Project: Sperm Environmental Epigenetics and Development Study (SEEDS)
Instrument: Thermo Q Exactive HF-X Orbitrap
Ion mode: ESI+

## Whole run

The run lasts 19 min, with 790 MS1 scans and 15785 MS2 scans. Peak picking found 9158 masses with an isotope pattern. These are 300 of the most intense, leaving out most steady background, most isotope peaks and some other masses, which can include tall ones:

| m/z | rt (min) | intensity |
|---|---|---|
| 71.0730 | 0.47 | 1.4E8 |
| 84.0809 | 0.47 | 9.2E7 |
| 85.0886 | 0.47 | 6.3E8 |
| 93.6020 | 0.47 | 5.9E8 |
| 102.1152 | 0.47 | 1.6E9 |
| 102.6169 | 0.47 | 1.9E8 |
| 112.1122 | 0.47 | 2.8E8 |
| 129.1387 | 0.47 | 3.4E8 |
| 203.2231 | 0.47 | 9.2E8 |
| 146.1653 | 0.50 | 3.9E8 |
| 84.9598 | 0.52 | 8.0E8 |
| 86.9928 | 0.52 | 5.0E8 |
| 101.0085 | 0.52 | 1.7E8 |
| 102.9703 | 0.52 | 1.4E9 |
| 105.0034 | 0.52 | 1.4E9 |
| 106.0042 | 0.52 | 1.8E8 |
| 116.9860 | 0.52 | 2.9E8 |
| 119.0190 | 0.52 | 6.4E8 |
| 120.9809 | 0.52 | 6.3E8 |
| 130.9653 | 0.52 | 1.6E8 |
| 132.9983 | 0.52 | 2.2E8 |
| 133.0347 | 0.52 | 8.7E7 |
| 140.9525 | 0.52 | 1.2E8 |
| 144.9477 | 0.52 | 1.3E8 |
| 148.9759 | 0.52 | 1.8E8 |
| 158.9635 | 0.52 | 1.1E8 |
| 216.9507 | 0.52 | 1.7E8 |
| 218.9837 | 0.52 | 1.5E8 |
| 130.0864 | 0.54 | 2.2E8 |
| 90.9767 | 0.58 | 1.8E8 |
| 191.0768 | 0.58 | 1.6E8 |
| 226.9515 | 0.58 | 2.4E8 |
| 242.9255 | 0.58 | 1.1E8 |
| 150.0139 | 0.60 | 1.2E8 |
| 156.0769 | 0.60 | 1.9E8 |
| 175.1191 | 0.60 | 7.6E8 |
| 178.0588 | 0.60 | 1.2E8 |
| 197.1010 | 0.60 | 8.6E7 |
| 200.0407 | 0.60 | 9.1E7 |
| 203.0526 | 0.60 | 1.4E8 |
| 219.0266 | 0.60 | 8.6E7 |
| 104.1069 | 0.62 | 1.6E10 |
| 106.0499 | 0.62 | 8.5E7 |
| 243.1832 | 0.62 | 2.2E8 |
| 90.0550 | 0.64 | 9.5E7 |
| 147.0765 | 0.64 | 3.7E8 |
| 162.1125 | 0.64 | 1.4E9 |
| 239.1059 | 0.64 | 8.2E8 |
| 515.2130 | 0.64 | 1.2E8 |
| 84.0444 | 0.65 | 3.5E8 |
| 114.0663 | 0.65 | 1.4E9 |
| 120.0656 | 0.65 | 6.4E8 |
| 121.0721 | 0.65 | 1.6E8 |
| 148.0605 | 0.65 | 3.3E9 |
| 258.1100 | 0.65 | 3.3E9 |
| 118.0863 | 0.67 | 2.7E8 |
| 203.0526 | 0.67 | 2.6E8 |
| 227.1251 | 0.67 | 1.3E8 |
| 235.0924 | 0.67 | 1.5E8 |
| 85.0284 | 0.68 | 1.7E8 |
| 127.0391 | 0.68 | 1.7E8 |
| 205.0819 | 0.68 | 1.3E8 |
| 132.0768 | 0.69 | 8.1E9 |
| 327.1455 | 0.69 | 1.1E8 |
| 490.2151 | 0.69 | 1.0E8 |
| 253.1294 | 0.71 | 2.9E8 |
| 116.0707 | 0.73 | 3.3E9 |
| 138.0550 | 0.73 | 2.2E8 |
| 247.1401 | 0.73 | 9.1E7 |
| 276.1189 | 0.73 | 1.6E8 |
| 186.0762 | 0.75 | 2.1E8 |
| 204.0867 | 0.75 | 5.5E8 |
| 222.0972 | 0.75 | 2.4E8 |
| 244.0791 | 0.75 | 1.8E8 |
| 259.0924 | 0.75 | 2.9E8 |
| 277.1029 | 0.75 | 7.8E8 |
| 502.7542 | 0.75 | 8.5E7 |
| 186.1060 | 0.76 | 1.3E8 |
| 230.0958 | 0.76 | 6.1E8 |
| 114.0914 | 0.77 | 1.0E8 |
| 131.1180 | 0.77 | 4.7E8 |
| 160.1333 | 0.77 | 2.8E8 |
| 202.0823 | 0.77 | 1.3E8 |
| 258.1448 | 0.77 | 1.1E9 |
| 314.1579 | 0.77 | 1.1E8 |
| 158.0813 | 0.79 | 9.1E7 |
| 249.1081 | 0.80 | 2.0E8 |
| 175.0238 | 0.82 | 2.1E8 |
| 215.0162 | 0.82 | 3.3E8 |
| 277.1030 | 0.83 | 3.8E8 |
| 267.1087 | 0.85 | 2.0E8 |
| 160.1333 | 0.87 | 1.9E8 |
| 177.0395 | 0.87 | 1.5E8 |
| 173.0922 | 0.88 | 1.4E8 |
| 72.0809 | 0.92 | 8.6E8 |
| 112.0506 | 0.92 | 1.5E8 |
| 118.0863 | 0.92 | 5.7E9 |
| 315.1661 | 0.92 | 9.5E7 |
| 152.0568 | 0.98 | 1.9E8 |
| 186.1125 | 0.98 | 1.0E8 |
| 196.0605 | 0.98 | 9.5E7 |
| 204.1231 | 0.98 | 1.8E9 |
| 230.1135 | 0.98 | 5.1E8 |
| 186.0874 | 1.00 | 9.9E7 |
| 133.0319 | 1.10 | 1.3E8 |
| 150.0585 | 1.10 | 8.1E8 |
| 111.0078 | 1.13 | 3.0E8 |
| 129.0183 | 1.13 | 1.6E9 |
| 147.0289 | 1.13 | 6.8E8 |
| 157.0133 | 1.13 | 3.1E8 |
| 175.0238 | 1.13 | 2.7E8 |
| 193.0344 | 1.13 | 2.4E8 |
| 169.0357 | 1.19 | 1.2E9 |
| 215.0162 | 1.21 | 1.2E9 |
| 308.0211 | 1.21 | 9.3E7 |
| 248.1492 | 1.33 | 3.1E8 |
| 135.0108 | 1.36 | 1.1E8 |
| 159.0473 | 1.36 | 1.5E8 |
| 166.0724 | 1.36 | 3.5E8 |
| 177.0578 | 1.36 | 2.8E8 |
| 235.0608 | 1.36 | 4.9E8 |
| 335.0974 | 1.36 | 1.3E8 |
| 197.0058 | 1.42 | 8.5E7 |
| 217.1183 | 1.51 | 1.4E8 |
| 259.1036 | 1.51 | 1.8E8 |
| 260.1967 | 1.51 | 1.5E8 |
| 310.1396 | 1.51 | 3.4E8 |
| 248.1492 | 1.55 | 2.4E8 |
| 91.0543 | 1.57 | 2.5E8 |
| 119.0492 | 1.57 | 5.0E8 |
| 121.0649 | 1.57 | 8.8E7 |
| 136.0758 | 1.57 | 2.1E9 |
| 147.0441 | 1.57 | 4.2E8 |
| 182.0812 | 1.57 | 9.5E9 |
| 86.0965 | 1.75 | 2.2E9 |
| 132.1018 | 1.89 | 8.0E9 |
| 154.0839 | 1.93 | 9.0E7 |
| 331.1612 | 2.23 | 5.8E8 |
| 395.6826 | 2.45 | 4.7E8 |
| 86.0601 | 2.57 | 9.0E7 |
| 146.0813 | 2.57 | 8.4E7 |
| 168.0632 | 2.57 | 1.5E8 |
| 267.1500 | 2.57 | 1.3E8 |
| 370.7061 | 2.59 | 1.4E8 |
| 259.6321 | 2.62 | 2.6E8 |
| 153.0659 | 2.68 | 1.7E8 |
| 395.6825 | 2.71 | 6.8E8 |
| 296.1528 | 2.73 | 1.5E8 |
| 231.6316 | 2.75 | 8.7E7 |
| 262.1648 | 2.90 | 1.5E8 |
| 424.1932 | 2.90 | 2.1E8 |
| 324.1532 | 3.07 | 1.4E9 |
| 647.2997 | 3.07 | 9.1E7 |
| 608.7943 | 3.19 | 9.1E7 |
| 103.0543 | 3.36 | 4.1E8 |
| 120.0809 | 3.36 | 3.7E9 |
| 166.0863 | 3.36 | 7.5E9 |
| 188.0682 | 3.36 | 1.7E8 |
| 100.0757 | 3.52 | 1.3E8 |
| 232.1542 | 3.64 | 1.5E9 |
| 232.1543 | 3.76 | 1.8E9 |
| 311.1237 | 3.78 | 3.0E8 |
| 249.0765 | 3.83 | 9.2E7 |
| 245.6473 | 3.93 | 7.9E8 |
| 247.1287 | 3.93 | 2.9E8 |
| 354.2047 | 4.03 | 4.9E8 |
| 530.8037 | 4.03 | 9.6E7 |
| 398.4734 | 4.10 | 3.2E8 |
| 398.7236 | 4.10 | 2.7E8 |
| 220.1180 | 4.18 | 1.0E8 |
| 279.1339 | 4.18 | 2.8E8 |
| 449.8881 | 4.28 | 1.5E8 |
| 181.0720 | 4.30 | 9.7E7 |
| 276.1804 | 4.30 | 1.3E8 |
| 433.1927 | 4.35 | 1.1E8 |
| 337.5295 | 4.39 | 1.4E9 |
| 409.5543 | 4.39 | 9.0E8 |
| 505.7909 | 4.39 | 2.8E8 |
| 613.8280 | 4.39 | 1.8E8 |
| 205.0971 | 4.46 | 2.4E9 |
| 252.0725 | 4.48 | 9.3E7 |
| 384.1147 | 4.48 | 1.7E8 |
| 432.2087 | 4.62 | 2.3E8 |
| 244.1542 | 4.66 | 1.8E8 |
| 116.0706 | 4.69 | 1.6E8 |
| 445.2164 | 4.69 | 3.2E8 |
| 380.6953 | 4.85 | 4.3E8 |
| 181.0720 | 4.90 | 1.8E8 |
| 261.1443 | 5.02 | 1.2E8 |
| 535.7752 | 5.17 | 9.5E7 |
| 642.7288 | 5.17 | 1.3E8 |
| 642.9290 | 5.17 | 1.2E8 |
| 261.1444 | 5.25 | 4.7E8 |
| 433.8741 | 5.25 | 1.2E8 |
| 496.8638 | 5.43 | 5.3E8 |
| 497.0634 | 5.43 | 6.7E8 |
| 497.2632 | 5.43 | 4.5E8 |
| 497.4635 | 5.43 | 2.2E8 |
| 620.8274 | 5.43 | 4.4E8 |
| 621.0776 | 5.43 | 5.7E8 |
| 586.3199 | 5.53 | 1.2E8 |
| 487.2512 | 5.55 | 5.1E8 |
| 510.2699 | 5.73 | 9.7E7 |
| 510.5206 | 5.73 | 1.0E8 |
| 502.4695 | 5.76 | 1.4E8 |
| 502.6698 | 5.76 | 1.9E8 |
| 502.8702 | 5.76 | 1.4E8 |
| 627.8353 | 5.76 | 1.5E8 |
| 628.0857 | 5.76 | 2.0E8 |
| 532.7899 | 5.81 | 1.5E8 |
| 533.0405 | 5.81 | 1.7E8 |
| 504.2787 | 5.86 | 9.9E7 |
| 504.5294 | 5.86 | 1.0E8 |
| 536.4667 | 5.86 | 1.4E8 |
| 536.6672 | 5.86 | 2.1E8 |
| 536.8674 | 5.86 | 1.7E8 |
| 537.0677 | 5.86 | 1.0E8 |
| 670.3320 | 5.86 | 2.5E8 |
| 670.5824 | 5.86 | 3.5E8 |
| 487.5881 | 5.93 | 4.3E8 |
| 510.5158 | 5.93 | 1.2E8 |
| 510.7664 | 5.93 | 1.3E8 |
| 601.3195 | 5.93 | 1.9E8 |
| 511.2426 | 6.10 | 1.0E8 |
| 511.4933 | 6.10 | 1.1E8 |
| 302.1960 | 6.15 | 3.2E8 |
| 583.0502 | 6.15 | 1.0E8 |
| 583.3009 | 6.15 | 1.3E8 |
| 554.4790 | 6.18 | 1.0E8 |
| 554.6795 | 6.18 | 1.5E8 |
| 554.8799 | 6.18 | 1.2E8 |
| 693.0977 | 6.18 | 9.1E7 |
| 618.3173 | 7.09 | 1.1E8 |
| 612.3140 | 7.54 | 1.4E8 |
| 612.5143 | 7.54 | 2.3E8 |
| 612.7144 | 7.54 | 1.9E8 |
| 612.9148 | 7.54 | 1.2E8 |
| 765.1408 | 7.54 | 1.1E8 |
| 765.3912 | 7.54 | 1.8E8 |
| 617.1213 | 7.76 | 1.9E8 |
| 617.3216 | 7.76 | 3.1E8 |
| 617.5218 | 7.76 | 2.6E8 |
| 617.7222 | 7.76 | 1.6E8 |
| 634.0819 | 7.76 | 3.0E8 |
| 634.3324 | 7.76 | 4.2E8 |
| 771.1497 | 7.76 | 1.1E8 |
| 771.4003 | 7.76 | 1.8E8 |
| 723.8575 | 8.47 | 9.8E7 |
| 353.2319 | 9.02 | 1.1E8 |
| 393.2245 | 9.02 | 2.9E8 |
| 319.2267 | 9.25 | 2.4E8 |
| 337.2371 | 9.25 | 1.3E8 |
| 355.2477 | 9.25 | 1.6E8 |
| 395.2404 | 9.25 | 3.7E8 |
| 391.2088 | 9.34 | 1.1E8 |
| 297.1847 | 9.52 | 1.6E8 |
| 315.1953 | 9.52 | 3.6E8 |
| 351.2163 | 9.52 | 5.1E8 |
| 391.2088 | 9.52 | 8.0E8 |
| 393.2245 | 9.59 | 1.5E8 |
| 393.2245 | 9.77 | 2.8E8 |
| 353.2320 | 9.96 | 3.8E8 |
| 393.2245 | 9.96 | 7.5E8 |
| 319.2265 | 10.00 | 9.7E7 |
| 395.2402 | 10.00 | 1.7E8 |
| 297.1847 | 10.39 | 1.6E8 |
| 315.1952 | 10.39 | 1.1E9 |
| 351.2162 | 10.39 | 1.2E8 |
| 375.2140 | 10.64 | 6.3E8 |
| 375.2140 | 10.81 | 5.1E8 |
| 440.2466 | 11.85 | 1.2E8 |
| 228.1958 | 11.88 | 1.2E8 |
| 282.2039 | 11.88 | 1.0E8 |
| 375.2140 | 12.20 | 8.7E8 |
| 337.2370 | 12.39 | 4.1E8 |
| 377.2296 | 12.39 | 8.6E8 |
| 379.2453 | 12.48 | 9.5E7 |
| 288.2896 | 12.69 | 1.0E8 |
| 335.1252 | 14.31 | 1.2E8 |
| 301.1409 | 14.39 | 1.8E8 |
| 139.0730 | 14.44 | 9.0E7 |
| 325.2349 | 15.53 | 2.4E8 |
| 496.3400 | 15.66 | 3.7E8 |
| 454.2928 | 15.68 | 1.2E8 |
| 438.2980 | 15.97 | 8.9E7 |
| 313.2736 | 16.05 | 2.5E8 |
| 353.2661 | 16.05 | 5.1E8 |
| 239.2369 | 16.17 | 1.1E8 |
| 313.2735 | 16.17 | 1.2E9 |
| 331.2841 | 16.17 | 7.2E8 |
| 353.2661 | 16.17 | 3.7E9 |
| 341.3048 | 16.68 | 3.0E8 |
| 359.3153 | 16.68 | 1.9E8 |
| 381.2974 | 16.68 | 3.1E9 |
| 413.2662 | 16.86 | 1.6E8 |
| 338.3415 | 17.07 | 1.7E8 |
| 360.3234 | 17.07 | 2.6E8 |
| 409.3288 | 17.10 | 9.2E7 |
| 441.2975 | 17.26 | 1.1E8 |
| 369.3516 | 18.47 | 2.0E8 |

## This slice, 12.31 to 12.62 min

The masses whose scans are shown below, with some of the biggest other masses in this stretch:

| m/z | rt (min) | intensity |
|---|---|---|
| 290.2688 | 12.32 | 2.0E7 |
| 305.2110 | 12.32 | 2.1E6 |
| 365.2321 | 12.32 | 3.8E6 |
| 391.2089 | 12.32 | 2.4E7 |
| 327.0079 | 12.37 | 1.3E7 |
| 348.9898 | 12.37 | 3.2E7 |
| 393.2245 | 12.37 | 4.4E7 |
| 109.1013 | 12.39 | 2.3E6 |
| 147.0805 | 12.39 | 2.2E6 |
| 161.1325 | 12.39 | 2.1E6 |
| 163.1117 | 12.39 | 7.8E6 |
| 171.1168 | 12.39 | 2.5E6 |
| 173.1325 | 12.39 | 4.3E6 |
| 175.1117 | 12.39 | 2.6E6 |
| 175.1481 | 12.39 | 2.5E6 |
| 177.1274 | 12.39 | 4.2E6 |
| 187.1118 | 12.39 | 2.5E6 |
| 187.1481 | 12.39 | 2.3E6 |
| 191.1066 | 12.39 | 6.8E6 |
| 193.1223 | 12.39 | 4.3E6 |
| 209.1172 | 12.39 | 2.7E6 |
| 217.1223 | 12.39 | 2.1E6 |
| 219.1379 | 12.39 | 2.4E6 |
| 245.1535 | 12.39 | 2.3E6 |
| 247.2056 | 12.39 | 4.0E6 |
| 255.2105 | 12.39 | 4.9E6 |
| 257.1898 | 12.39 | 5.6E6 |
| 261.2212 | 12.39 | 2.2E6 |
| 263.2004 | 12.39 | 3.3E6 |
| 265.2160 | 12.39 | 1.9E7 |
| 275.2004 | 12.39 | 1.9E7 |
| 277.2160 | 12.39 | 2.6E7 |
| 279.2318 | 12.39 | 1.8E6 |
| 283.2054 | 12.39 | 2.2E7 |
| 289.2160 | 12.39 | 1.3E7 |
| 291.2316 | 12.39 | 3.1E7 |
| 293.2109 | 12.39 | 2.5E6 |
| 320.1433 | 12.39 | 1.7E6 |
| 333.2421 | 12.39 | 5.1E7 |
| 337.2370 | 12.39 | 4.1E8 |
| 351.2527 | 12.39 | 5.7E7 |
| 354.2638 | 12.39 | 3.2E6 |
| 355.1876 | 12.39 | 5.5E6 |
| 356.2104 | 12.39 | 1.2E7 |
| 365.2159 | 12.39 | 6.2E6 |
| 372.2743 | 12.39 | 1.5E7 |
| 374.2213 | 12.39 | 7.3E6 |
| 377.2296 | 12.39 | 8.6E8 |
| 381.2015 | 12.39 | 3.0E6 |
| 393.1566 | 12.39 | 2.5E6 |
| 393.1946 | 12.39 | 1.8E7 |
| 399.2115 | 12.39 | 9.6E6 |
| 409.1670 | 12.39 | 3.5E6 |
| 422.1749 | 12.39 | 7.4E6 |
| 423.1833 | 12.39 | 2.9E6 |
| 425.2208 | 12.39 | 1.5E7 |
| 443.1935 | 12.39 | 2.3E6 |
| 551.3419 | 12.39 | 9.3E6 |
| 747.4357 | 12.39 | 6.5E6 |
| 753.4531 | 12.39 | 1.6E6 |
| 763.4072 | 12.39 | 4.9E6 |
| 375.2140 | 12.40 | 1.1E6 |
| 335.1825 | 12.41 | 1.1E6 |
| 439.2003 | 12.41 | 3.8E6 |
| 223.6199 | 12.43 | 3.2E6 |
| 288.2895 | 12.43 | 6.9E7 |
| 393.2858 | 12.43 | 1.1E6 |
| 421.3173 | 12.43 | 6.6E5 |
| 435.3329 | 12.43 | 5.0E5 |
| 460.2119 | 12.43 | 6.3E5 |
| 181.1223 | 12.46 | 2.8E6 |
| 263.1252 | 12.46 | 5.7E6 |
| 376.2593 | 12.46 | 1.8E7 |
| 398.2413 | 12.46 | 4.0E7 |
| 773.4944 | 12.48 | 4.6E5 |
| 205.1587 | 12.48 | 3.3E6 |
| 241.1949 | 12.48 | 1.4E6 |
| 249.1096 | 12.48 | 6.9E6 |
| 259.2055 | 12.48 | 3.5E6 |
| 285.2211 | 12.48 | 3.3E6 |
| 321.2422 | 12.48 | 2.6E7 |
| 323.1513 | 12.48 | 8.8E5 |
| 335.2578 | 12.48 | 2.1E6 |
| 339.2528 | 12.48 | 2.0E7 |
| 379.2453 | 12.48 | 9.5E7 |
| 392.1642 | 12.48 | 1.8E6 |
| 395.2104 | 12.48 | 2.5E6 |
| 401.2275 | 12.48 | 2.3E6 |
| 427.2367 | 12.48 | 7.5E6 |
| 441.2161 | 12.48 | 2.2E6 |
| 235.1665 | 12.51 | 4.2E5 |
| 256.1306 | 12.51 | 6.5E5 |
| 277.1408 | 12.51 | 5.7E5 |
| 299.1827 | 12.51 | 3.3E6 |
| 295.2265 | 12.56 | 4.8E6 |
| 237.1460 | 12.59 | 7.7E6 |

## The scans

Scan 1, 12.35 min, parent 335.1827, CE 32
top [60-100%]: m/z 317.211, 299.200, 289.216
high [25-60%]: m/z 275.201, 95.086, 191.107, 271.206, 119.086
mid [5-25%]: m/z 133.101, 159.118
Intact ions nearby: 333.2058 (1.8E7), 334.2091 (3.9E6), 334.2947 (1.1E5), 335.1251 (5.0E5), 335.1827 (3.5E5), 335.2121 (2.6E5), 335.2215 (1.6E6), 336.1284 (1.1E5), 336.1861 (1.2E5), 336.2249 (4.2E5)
Best ion formula, uncertain: C17H28NaO5+. The call may need more than this one scan. Estimated probability 0.51. The spectrum may be mixed.
Peak formulas, by exact mass:
- 191.107 C12H15O2+
- 159.118 C12H15+
- 133.101 C10H13+
- 119.086 C9H11+
- 95.086 C7H11+

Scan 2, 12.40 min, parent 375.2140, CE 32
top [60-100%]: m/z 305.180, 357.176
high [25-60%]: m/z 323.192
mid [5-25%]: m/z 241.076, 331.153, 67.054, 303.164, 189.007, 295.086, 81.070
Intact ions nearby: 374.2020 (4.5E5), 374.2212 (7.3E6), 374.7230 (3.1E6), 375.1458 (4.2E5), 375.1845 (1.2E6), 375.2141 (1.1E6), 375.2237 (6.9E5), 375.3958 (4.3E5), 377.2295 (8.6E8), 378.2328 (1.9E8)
Ion formula C20H32NaO5+; adduct and structure open. A better scan would help confirm this. The spectrum may be mixed.

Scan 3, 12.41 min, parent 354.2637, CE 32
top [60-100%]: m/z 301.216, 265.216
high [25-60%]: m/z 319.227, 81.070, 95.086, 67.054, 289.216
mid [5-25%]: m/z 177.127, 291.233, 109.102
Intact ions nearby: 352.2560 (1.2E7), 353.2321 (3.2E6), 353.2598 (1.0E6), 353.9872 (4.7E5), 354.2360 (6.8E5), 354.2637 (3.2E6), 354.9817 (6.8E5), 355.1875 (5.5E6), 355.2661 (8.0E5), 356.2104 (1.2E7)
[M+NH4]+ of C20H32O4; best candidate, uncertain: Prostaglandin A1, CCCCCC(O)C=CC1C=CC(=O)C1CCCCCCC(=O)O. Estimated probability 0.59.
Ranked candidates for C20H32O4 [M+NH4]+:
- Prostaglandin A1, CCCCCC(O)C=CC1C=CC(=O)C1CCCCCCC(=O)O 59%
- Bicyclo Prostaglandin E1, CCCCC1C(=O)CCC2C(CCCCCCC(=O)O)C(=O)CC12 23%
- CCCCCCC#CC1C(O)CC(=O)C1CCCCCCC(=O)O 6%
- CCCCCC1=CCC2C(CC(=O)C2CCCCCCC(=O)O)O1 4%
- none of these 8%
Peak formulas, by exact mass:
- 319.227 C20H31O3+
- 301.216 C20H29O2+
- 289.216 C19H29O2+
- 265.216 C17H29O2+
- 177.127 C12H17O+
- 109.102 C8H13+
- 95.086 C7H11+
- 81.070 C6H9+
- 67.054 C5H7+

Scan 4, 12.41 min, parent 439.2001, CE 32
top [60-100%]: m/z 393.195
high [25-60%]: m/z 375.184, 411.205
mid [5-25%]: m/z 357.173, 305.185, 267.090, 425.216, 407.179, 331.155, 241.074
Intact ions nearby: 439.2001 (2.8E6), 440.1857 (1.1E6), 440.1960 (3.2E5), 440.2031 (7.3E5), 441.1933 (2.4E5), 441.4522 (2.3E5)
Neutral losses: CO to 411.205, CH2O2 to 393.195, CH2O2 + H2O to 375.184.

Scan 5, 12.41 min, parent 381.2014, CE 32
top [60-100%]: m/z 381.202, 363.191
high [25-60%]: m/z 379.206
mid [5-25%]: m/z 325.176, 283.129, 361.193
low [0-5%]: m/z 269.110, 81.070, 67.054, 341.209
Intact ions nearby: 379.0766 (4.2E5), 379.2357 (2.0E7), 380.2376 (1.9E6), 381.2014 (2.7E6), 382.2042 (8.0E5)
Elutes with scan 3, and together they fit one molecule, C20H32O4, as [M+NH4]+ there and [M+2Na-H]+ here. Going by this scan only: Neutral losses: H2O to 363.191. Fragments with one fitting formula: 81.070 C6H9+, 67.054 C5H7+.

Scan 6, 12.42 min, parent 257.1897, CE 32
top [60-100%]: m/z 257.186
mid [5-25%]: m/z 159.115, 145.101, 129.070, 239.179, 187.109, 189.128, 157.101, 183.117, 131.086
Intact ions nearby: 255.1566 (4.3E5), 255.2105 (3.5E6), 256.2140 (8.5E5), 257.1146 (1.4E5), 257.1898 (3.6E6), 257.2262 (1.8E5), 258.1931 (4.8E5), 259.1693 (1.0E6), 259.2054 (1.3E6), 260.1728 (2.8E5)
Neutral losses: H2O to 239.179, C5H8 to 189.128. Fragments with one fitting formula: 157.101 C12H13+, 145.101 C11H13+, 131.086 C10H11+, 129.070 C10H9+.

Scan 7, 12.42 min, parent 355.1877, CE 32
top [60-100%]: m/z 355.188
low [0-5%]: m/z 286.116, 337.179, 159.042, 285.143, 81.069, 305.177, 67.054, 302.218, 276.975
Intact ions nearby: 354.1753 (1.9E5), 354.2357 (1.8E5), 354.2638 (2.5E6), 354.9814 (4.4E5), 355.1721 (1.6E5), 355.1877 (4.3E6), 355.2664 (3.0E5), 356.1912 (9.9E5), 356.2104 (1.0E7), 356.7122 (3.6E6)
Best ion formula, uncertain: C20H28NaO4+. A better scan would help confirm this.

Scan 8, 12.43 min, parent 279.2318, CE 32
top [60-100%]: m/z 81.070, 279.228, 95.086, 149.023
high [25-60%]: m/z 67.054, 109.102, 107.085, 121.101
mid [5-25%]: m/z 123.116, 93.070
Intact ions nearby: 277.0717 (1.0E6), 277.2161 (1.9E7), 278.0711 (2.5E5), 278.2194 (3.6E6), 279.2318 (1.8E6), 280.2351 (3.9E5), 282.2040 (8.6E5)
Fragments with one fitting formula: 121.101 C9H13+, 109.102 C8H13+, 107.085 C8H11+, 95.086 C7H11+, 93.070 C7H9+, 81.070 C6H9+, 67.054 C5H7+.

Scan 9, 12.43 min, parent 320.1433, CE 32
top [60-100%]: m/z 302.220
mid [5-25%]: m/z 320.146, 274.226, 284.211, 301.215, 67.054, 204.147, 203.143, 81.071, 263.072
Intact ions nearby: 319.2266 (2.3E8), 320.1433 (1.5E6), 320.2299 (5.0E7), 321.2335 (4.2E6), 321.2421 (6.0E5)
Fragments with one fitting formula: 67.054 C5H7+. The spectrum may be mixed.

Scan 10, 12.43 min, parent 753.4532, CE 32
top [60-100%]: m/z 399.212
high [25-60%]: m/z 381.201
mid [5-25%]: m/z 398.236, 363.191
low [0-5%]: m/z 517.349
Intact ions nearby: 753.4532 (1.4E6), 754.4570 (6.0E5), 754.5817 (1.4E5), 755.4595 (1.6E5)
Not annotated.

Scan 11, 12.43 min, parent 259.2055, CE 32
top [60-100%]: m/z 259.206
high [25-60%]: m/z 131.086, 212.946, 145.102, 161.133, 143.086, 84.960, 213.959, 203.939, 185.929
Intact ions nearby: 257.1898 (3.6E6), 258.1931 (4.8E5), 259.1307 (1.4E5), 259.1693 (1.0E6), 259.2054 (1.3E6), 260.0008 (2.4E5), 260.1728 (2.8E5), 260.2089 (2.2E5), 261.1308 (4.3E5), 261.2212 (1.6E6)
Ion formula C18H27O+; adduct and structure open. A better scan would help confirm this.

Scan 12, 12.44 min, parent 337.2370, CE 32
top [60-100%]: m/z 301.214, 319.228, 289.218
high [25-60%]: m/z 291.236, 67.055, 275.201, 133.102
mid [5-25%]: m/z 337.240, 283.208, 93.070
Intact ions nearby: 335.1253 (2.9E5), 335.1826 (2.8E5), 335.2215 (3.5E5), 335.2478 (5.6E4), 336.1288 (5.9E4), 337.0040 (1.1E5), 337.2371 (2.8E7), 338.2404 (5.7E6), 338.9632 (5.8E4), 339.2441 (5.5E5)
Elutes with scan 3, and the two masses fit one molecule, C20H32O4, as [M+NH4]+ there and [M+H]+ here. That would make the ion C20H33O4+.

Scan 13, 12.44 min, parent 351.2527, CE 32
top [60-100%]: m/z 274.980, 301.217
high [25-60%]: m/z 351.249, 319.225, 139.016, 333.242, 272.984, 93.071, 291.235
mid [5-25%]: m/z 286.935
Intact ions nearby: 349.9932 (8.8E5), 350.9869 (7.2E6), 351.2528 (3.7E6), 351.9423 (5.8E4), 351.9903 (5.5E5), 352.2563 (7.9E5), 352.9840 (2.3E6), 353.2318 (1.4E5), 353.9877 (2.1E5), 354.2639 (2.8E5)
Ion formula C21H35O4+; adduct and structure open. A better scan would help confirm this. The spectrum may be mixed.

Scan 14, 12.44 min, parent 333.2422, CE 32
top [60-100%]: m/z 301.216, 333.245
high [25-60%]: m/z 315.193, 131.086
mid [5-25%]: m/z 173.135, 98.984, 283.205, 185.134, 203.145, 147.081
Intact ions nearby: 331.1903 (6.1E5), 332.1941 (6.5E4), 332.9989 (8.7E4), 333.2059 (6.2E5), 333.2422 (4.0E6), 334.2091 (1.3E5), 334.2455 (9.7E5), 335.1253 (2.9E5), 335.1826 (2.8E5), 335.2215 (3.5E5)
C21H33O3+; most likely C21H32O3 as [M+H]+. No structure assigned. A better scan would help confirm this. Estimated probability 0.83.
Ranked candidates:
- CCCCCCC=CC1=C(CC=CCCCC(=O)OC)C(=O)CC1 as [M+H]+ (in silico) 4%
- CCCCCC=CC=C1C(=O)C=CC1CCCCCCC(=O)OC as [M+H]+ 3%
- Prostaglandin A1 methyl ester, CCCCCC(O)C=CC1C=CC(=O)C1CCCCCCC(=O)OC as [M+H-H2O]+ 3%
- none of these 90%
Peak formulas, by exact mass:
- 333.245 C21H33O3+ precursor
- 301.216 C20H29O2+
- 283.205 C20H27O+
- 147.081 C10H11O+
- 131.086 C10H11+

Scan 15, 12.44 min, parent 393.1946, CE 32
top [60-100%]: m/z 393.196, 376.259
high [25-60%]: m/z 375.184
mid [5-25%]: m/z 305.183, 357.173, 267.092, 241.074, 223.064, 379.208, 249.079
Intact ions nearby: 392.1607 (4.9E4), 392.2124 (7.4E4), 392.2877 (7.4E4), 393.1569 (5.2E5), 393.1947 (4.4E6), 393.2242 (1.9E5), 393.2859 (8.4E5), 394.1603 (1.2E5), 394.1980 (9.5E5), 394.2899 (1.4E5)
Neutral losses: H2O to 375.184, 2 H2O to 357.173.

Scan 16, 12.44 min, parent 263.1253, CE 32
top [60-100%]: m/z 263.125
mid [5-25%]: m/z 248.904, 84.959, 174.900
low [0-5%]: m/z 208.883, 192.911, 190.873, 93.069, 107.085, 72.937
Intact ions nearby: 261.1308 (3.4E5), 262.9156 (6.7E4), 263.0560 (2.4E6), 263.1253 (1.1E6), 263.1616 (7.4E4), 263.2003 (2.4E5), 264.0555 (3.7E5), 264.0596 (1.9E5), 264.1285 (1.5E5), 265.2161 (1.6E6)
Reads as inorganic or metal-containing ion. Estimated probability 0.80. The spectrum may be mixed.

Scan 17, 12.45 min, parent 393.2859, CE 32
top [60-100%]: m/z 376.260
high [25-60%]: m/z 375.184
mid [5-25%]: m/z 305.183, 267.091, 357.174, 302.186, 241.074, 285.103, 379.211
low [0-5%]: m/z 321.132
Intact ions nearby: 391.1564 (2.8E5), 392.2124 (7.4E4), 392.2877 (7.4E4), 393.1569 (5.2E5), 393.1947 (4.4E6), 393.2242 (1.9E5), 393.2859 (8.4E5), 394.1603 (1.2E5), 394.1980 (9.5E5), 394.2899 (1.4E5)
[M+NH4]+ of C21H33N3O3; best candidate, uncertain: CC(C)(C)C(=O)Nc1cc(NC(=O)C(C)(C)C)cc(NC(=O)C(C)(C)C)c1. Estimated probability 0.61. Class: Benzene and substituted derivatives. A better scan would help confirm this. The spectrum may be mixed.
Ranked candidates for C21H33N3O3 [M+NH4]+:
- CC(C)(C)C(=O)Nc1cc(NC(=O)C(C)(C)C)cc(NC(=O)C(C)(C)C)c1 61%
- N-[3,5-bis(2-methylbutanoylamino)phenyl]-2-methylbutanamide, CCC(C)C(=O)Nc1cc(NC(=O)C(C)CC)cc(NC(=O)C(C)CC)c1 4%
- none of these 35%
Peak formulas, by exact mass:
- 376.260 C21H34N3O3+

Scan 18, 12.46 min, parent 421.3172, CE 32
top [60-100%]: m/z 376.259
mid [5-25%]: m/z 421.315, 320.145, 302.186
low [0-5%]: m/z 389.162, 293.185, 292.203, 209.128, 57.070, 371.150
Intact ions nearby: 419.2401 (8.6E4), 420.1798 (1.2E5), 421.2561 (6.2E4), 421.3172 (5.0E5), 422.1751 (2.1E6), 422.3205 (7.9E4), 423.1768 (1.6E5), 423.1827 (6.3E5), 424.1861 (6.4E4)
Formula candidates: C23H41N4O3+, score 0.38. Neutral losses: C2H7N to 376.259.

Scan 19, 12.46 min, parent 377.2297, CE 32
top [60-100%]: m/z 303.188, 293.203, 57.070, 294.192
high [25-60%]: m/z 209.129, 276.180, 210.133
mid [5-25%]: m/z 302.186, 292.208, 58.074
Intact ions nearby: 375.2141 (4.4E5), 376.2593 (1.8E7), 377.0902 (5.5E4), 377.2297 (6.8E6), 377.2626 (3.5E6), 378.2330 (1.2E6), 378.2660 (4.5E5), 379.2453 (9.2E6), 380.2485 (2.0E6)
Ion formula C20H34NaO5+; adduct and structure open. A better scan would help confirm this.

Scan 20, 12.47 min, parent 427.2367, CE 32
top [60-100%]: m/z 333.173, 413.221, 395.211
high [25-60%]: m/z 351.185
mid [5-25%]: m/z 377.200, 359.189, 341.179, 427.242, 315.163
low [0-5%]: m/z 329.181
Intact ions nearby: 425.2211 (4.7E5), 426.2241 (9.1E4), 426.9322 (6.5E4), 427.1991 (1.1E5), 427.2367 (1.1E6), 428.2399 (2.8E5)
Formula candidates: C19H41O6P2+, score 0.68. The first would be C19H40O6P2 as [M+H]+. Under C19H41O6P2+: peaks explained: 413.221 C18H39O6P2+, 395.211 C18H37O5P2+, 377.200 C18H35O4P2+, 359.189 C18H33O3P2+, 351.185 C16H33O4P2+, 333.173 C16H31O3P2+. Neutral losses: CH4O to 395.211.

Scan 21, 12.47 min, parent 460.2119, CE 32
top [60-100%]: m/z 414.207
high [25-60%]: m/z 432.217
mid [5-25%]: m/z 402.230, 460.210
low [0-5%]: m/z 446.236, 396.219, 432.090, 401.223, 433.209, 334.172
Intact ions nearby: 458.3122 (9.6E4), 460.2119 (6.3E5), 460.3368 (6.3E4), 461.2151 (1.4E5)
Formula candidates: C28H30NO5+, score 0.90. The first would be C28H29NO5 as [M+H]+. Under C28H30NO5+: fragment formulas: 432.217 C27H30NO4+, 414.207 C27H28NO3+. Neutral losses: CO to 432.217, CH2O2 to 414.207.

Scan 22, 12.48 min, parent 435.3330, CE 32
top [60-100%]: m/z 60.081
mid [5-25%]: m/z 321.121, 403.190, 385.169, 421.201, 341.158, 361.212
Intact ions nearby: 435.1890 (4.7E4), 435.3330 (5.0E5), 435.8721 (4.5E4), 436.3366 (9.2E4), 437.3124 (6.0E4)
Formula candidates: C24H43N4O3+, score 0.11. Fragments with one fitting formula: 60.081 C3H10N+.

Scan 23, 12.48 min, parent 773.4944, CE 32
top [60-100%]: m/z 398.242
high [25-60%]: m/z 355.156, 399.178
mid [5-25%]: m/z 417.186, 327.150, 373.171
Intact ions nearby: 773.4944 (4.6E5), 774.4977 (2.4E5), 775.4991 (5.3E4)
[2M+Na]+ of C21H33N3O3; best candidate, uncertain: CC(C)(C)C(=O)Nc1cc(NC(=O)C(C)(C)C)cc(NC(=O)C(C)(C)C)c1. Another ion of the same compound would help confirm this. Estimated probability 0.68.
Peak formulas, by exact mass:
- 398.242 C21H33N3NaO3+
- 373.171 C27H21N2+
- 355.156 C22H19N4O+
- 327.150 C22H19N2O+

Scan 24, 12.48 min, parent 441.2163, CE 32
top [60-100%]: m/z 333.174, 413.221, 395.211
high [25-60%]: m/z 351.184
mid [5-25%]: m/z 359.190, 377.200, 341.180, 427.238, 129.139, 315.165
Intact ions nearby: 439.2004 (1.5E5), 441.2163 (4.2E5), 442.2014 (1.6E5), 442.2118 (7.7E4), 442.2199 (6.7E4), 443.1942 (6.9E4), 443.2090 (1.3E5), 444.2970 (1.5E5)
Formula candidates: C20H33N4O5S+, score 0.36. Neutral losses: CO to 413.221, CH2O2 to 395.211, CH2O2 + H2O to 377.200. Fragments with one fitting formula: 129.139 C7H17N2+.

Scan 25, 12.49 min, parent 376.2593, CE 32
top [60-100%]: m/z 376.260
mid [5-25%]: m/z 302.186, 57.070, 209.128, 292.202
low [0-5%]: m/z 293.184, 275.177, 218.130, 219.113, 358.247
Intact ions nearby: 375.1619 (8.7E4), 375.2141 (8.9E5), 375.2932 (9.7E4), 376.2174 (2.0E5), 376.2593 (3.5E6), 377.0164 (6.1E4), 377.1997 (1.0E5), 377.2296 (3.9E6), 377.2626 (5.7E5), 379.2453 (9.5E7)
Appears at about the same time as scan 17, and together they fit one molecule, C21H33N3O3, as [M+NH4]+ there and [M+H]+ here. [M+H]+ of C21H33N3O3, probably CC(C)(C)C(=O)Nc1cc(NC(=O)C(C)(C)C)cc(NC(=O)C(C)(C)C)c1. Estimated probability 0.74.
Ranked candidates for C21H33N3O3 [M+H]+:
- CC(C)(C)C(=O)Nc1cc(NC(=O)C(C)(C)C)cc(NC(=O)C(C)(C)C)c1 74%
- none of these 26%
Peak formulas, by exact mass:
- 376.260 C21H34N3O3+ precursor
- 302.186 C17H24N3O2+
- 292.202 C16H26N3O2+ from *Nc1cc(NC(=O)C(C)(C)C)cc(NC(=O)C(C)(C)C)c1
- 219.113 C12H15N2O2+
- 218.130 C12H16N3O+
- 209.128 C11H17N2O2+
- 57.070 C4H9+ from *C(C)(C)C

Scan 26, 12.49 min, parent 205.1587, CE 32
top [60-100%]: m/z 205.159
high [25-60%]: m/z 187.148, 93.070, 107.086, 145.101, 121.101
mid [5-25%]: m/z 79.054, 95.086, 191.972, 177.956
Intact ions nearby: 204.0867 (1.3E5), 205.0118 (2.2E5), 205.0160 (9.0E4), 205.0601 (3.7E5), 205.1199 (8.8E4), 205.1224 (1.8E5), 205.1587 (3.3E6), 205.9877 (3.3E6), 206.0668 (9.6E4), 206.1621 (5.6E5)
A weak lead: FA 14:3, C14H22O2, [M+H-H2O]+. Estimated probability 0.50.
Peak formulas, by exact mass:
- 205.159 C14H21O+ precursor
- 187.148 C14H19+
- 145.101 C11H13+
- 121.101 C9H13+
- 107.086 C8H11+
- 95.086 C7H11+
- 93.070 C7H9+
- 79.054 C6H7+

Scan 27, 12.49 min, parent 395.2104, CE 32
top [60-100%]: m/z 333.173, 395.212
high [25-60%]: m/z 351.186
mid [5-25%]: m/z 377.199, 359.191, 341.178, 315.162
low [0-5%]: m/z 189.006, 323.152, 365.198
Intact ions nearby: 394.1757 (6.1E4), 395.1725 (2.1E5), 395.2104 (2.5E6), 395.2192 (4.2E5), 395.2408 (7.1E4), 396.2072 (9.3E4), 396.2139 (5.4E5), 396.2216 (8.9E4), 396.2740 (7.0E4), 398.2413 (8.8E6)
Neutral losses: H2O to 377.199, 2 H2O to 359.191.

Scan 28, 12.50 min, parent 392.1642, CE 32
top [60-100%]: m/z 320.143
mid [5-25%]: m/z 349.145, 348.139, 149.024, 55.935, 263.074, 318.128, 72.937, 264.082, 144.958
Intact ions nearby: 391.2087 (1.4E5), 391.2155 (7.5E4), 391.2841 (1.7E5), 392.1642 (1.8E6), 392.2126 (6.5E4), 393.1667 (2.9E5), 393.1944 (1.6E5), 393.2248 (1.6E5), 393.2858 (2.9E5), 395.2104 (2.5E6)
Formula candidates: C19H26N3O4S+, score 0.40.

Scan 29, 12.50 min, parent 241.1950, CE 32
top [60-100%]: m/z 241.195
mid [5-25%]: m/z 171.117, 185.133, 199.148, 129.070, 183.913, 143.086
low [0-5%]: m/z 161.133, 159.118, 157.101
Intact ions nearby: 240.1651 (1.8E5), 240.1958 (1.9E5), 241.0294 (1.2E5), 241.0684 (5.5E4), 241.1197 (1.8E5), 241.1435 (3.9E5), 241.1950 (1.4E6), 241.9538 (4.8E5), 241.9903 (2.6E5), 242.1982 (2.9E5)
Best ion formula, uncertain: C18H25+. Estimated probability 0.76.
Peak formulas, by exact mass:
- 241.195 C18H25+ precursor
- 199.148 C15H19+
- 185.133 C14H17+
- 171.117 C13H15+
- 161.133 C12H17+
- 159.118 C12H15+
- 157.101 C12H13+
- 143.086 C11H11+
- 129.070 C10H9+

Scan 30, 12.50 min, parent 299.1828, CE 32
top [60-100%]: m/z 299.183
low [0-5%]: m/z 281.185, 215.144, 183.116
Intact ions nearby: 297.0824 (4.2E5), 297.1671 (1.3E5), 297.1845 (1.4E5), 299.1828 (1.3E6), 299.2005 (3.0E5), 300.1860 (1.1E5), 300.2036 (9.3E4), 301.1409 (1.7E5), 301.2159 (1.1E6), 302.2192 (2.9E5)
Best ion formula, uncertain: C20H25O2+. What was isolated is the M+2 isotope of that ion. Estimated probability 0.73.

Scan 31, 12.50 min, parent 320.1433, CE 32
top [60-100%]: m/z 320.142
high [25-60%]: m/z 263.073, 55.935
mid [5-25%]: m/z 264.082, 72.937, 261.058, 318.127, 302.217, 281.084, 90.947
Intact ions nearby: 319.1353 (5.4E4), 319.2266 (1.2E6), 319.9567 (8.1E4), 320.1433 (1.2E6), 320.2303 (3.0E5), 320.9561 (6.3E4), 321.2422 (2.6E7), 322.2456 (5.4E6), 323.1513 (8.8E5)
Likely iron adduct ion: FeC14H31NOCl+. Estimated probability 0.64.

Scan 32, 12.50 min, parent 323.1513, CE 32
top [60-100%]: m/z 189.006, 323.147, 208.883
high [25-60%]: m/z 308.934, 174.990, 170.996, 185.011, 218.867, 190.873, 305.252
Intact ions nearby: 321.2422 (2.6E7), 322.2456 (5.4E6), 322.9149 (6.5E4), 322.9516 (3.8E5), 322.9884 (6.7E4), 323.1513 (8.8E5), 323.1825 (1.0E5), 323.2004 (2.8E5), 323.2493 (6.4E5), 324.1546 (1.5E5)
Unassigned. The spectrum may be mixed.

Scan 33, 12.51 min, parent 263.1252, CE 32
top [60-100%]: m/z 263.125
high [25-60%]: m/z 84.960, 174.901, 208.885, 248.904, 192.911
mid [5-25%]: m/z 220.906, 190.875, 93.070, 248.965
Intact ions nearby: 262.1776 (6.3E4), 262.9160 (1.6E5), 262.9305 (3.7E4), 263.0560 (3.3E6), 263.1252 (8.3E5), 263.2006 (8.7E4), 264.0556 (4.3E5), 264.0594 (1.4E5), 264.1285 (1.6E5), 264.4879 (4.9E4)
Reads as inorganic or metal-containing ion. Estimated probability 0.80. The spectrum may be mixed.

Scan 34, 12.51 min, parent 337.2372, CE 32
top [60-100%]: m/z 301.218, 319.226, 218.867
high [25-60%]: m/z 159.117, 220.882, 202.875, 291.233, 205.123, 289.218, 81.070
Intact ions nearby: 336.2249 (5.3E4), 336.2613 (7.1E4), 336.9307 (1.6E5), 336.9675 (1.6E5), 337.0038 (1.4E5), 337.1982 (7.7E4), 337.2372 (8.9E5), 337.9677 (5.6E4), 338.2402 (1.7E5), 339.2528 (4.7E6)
Appears at about the same time as scan 3, and the two masses fit one molecule, C20H32O4, as [M+NH4]+ there and [M+H]+ here. That would make the ion C20H33O4+.

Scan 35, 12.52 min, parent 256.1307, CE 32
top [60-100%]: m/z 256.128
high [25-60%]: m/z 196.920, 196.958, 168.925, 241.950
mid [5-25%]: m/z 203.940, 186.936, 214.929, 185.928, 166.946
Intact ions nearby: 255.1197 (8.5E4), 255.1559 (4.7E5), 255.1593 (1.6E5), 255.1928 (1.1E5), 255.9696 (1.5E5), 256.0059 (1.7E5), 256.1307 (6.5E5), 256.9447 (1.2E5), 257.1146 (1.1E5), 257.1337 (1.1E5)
Reads as inorganic or metal-containing ion. Estimated probability 0.80.

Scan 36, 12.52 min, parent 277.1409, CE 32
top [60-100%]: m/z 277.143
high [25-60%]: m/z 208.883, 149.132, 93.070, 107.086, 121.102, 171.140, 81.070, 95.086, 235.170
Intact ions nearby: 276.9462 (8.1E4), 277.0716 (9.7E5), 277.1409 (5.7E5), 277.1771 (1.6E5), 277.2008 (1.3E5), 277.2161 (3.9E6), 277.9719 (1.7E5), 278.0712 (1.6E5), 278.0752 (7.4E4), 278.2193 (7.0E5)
C14H22NaO4+; most likely C14H22O4 as [M+Na]+. No structure assigned. A better scan would help confirm this. Estimated probability 0.84. The spectrum may be mixed.
Peak formulas, by exact mass:
- 277.143 C14H22NaO4+ precursor
- 149.132 C11H17+
- 121.102 C9H13+
- 107.086 C8H11+
- 95.086 C7H11+
- 93.070 C7H9+
- 81.070 C6H9+

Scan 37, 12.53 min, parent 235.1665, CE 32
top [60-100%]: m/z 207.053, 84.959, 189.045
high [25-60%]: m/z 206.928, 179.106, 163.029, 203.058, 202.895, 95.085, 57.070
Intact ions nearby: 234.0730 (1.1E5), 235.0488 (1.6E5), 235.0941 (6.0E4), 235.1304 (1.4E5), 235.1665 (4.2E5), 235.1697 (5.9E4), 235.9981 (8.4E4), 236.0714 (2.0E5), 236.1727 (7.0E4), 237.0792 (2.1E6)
Fragments with one fitting formula: 57.070 C4H9+. The spectrum may be mixed.

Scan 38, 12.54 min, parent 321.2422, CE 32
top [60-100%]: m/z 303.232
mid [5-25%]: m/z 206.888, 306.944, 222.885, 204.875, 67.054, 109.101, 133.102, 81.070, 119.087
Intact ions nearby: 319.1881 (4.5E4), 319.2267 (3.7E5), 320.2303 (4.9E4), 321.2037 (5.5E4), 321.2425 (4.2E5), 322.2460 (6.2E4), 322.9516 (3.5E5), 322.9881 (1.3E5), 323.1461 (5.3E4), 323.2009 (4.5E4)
Best ion formula, uncertain: C20H33O3+. Estimated probability 0.59.
Peak formulas, by exact mass:
- 303.232 C20H31O2+
- 119.087 C9H11+
- 109.101 C8H13+
- 81.070 C6H9+
- 67.054 C5H7+

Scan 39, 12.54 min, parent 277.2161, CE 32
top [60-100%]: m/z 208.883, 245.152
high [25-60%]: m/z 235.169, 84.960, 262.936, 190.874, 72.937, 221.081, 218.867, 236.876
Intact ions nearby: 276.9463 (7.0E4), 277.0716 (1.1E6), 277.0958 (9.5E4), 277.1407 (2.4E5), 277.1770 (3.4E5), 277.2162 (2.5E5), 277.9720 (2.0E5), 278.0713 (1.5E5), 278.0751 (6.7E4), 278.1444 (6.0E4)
Ion formula C18H29O2+; adduct and structure open. A better scan would help confirm this. The spectrum may be mixed.

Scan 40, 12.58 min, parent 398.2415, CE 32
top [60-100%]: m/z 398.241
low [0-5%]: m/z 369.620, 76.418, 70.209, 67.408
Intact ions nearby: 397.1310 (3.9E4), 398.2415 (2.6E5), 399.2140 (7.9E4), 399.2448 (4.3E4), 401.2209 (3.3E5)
Appears at about the same time as scan 25, and together they fit one molecule, C21H33N3O3, as [M+H]+ there and [M+Na]+ here. So this ion is probably C21H33N3NaO3+.

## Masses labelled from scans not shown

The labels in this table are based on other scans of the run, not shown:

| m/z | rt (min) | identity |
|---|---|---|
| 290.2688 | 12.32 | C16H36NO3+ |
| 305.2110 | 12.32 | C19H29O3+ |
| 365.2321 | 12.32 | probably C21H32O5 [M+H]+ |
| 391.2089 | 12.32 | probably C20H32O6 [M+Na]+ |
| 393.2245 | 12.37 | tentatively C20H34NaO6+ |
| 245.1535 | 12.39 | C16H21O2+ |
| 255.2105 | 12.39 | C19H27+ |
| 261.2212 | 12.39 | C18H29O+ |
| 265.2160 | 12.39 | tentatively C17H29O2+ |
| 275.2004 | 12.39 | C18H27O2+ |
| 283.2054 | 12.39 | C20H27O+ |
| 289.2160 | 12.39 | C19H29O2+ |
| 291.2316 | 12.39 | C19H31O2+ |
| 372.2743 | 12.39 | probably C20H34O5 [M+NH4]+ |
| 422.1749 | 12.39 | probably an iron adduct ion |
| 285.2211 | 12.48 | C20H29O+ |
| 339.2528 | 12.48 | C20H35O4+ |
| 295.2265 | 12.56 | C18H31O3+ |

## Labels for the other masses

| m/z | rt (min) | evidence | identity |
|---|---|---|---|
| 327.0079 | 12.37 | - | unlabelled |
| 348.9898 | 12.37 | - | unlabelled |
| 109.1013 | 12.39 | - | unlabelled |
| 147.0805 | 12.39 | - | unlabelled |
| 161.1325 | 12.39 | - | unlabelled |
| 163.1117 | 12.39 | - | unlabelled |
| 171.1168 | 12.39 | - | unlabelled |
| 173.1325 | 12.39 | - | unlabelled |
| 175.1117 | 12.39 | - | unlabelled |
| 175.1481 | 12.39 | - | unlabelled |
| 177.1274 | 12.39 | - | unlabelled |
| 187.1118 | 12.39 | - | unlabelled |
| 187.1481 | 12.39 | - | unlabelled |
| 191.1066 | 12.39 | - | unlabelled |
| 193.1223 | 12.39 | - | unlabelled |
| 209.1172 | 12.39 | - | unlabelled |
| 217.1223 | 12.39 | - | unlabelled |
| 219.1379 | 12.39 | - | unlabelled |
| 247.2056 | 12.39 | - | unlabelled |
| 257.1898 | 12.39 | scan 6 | unlabelled |
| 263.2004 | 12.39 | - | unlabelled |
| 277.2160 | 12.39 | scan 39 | probably C18H29O2+ (the spectrum may be mixed) |
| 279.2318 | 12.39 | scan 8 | unlabelled |
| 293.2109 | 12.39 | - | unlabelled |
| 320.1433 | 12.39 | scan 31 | probably an iron adduct ion |
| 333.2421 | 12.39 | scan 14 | probably C21H32O3 [M+H]+ |
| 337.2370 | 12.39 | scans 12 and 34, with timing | probably [M+H]+ of the molecule that gives 354.2638 (tentatively Prostaglandin A1) |
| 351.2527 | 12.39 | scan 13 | probably C21H35O4+ (the spectrum may be mixed) |
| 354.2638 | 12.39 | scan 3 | tentatively Prostaglandin A1, C20H32O4 [M+NH4]+ |
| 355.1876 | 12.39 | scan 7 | tentatively C20H28NaO4+ |
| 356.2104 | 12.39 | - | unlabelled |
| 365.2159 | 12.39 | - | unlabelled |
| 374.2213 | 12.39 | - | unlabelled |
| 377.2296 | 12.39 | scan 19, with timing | probably [M+Na]+ of the molecule that gives 372.2743 (C20H34O5) |
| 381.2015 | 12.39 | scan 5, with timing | probably [M+2Na-H]+ of the molecule that gives 354.2638 (tentatively Prostaglandin A1) |
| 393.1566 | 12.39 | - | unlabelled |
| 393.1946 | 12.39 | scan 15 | unlabelled |
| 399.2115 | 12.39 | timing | probably [M+2Na-H]+ of the molecule that gives 372.2743 (C20H34O5) |
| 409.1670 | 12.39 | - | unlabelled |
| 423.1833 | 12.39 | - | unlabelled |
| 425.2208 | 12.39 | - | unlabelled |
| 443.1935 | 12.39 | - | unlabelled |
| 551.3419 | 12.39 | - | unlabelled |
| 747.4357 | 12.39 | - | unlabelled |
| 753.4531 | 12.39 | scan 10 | unlabelled |
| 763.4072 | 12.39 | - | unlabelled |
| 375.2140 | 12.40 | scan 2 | probably C20H32NaO5+ (the spectrum may be mixed) |
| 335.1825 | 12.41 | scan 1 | tentatively C17H28NaO5+ (the spectrum may be mixed) |
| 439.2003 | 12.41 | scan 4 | unlabelled |
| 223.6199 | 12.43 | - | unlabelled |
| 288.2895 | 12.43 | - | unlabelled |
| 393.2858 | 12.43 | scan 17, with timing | probably [M+NH4]+ of the molecule that gives 376.2593 (C21H33N3O3), usually a lab contaminant |
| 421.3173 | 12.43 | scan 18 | unlabelled |
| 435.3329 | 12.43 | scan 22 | unlabelled |
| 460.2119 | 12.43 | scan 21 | unlabelled |
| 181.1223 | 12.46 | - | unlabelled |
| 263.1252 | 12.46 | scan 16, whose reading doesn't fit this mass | unlabelled |
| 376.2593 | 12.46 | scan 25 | likely CC(C)(C)C(=O)Nc1cc(NC(=O)C(C)(C)C)cc(NC(=O)C(C)(C)C)c1, C21H33N3O3 [M+H]+, usually a lab contaminant |
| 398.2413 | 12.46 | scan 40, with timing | probably [M+Na]+ of the molecule that gives 376.2593 (C21H33N3O3), usually a lab contaminant |
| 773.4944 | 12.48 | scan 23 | tentatively CC(C)(C)C(=O)Nc1cc(NC(=O)C(C)(C)C)cc(NC(=O)C(C)(C)C)c1, C21H33N3O3 [2M+Na]+, usually a lab contaminant |
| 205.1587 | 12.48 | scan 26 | tentatively FA 14:3, C14H22O2 [M+H-H2O]+ |
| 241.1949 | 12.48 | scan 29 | tentatively C18H25+ |
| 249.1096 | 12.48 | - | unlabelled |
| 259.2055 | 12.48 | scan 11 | probably C18H27O+ |
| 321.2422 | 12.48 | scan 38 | tentatively C20H33O3+ |
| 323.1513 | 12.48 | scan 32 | unlabelled |
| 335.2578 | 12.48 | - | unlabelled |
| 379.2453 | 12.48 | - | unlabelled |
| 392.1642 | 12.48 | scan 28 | unlabelled |
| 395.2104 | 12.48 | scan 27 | unlabelled |
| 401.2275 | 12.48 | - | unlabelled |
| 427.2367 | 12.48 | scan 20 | unlabelled |
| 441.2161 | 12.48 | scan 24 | unlabelled |
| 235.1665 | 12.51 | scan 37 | unlabelled |
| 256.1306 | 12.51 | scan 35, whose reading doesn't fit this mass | unlabelled |
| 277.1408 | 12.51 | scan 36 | probably C14H22O4 [M+Na]+ (the spectrum may be mixed) |
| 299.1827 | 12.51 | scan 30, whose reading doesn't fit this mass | unlabelled |
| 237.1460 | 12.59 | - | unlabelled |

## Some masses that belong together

- At 12.39 min, 3 masses probably come from one molecule, tentatively Prostaglandin A1 (C20H32O4): 354.2638 [M+NH4]+, 337.2370 [M+H]+ and 381.2015 [M+2Na-H]+.
- At 12.39 min, 3 masses probably come from one molecule, C20H34O5: 372.2743 [M+NH4]+, 377.2296 [M+Na]+ and 399.2115 [M+2Na-H]+.
- At 12.46 min, 3 masses probably come from one molecule, likely CC(C)(C)C(=O)Nc1cc(NC(=O)C(C)(C)C)cc(NC(=O)C(C)(C)C)c1 (C21H33N3O3), usually a lab contaminant: 376.2593 [M+H]+, 398.2413 [M+Na]+ and 393.2858 [M+NH4]+.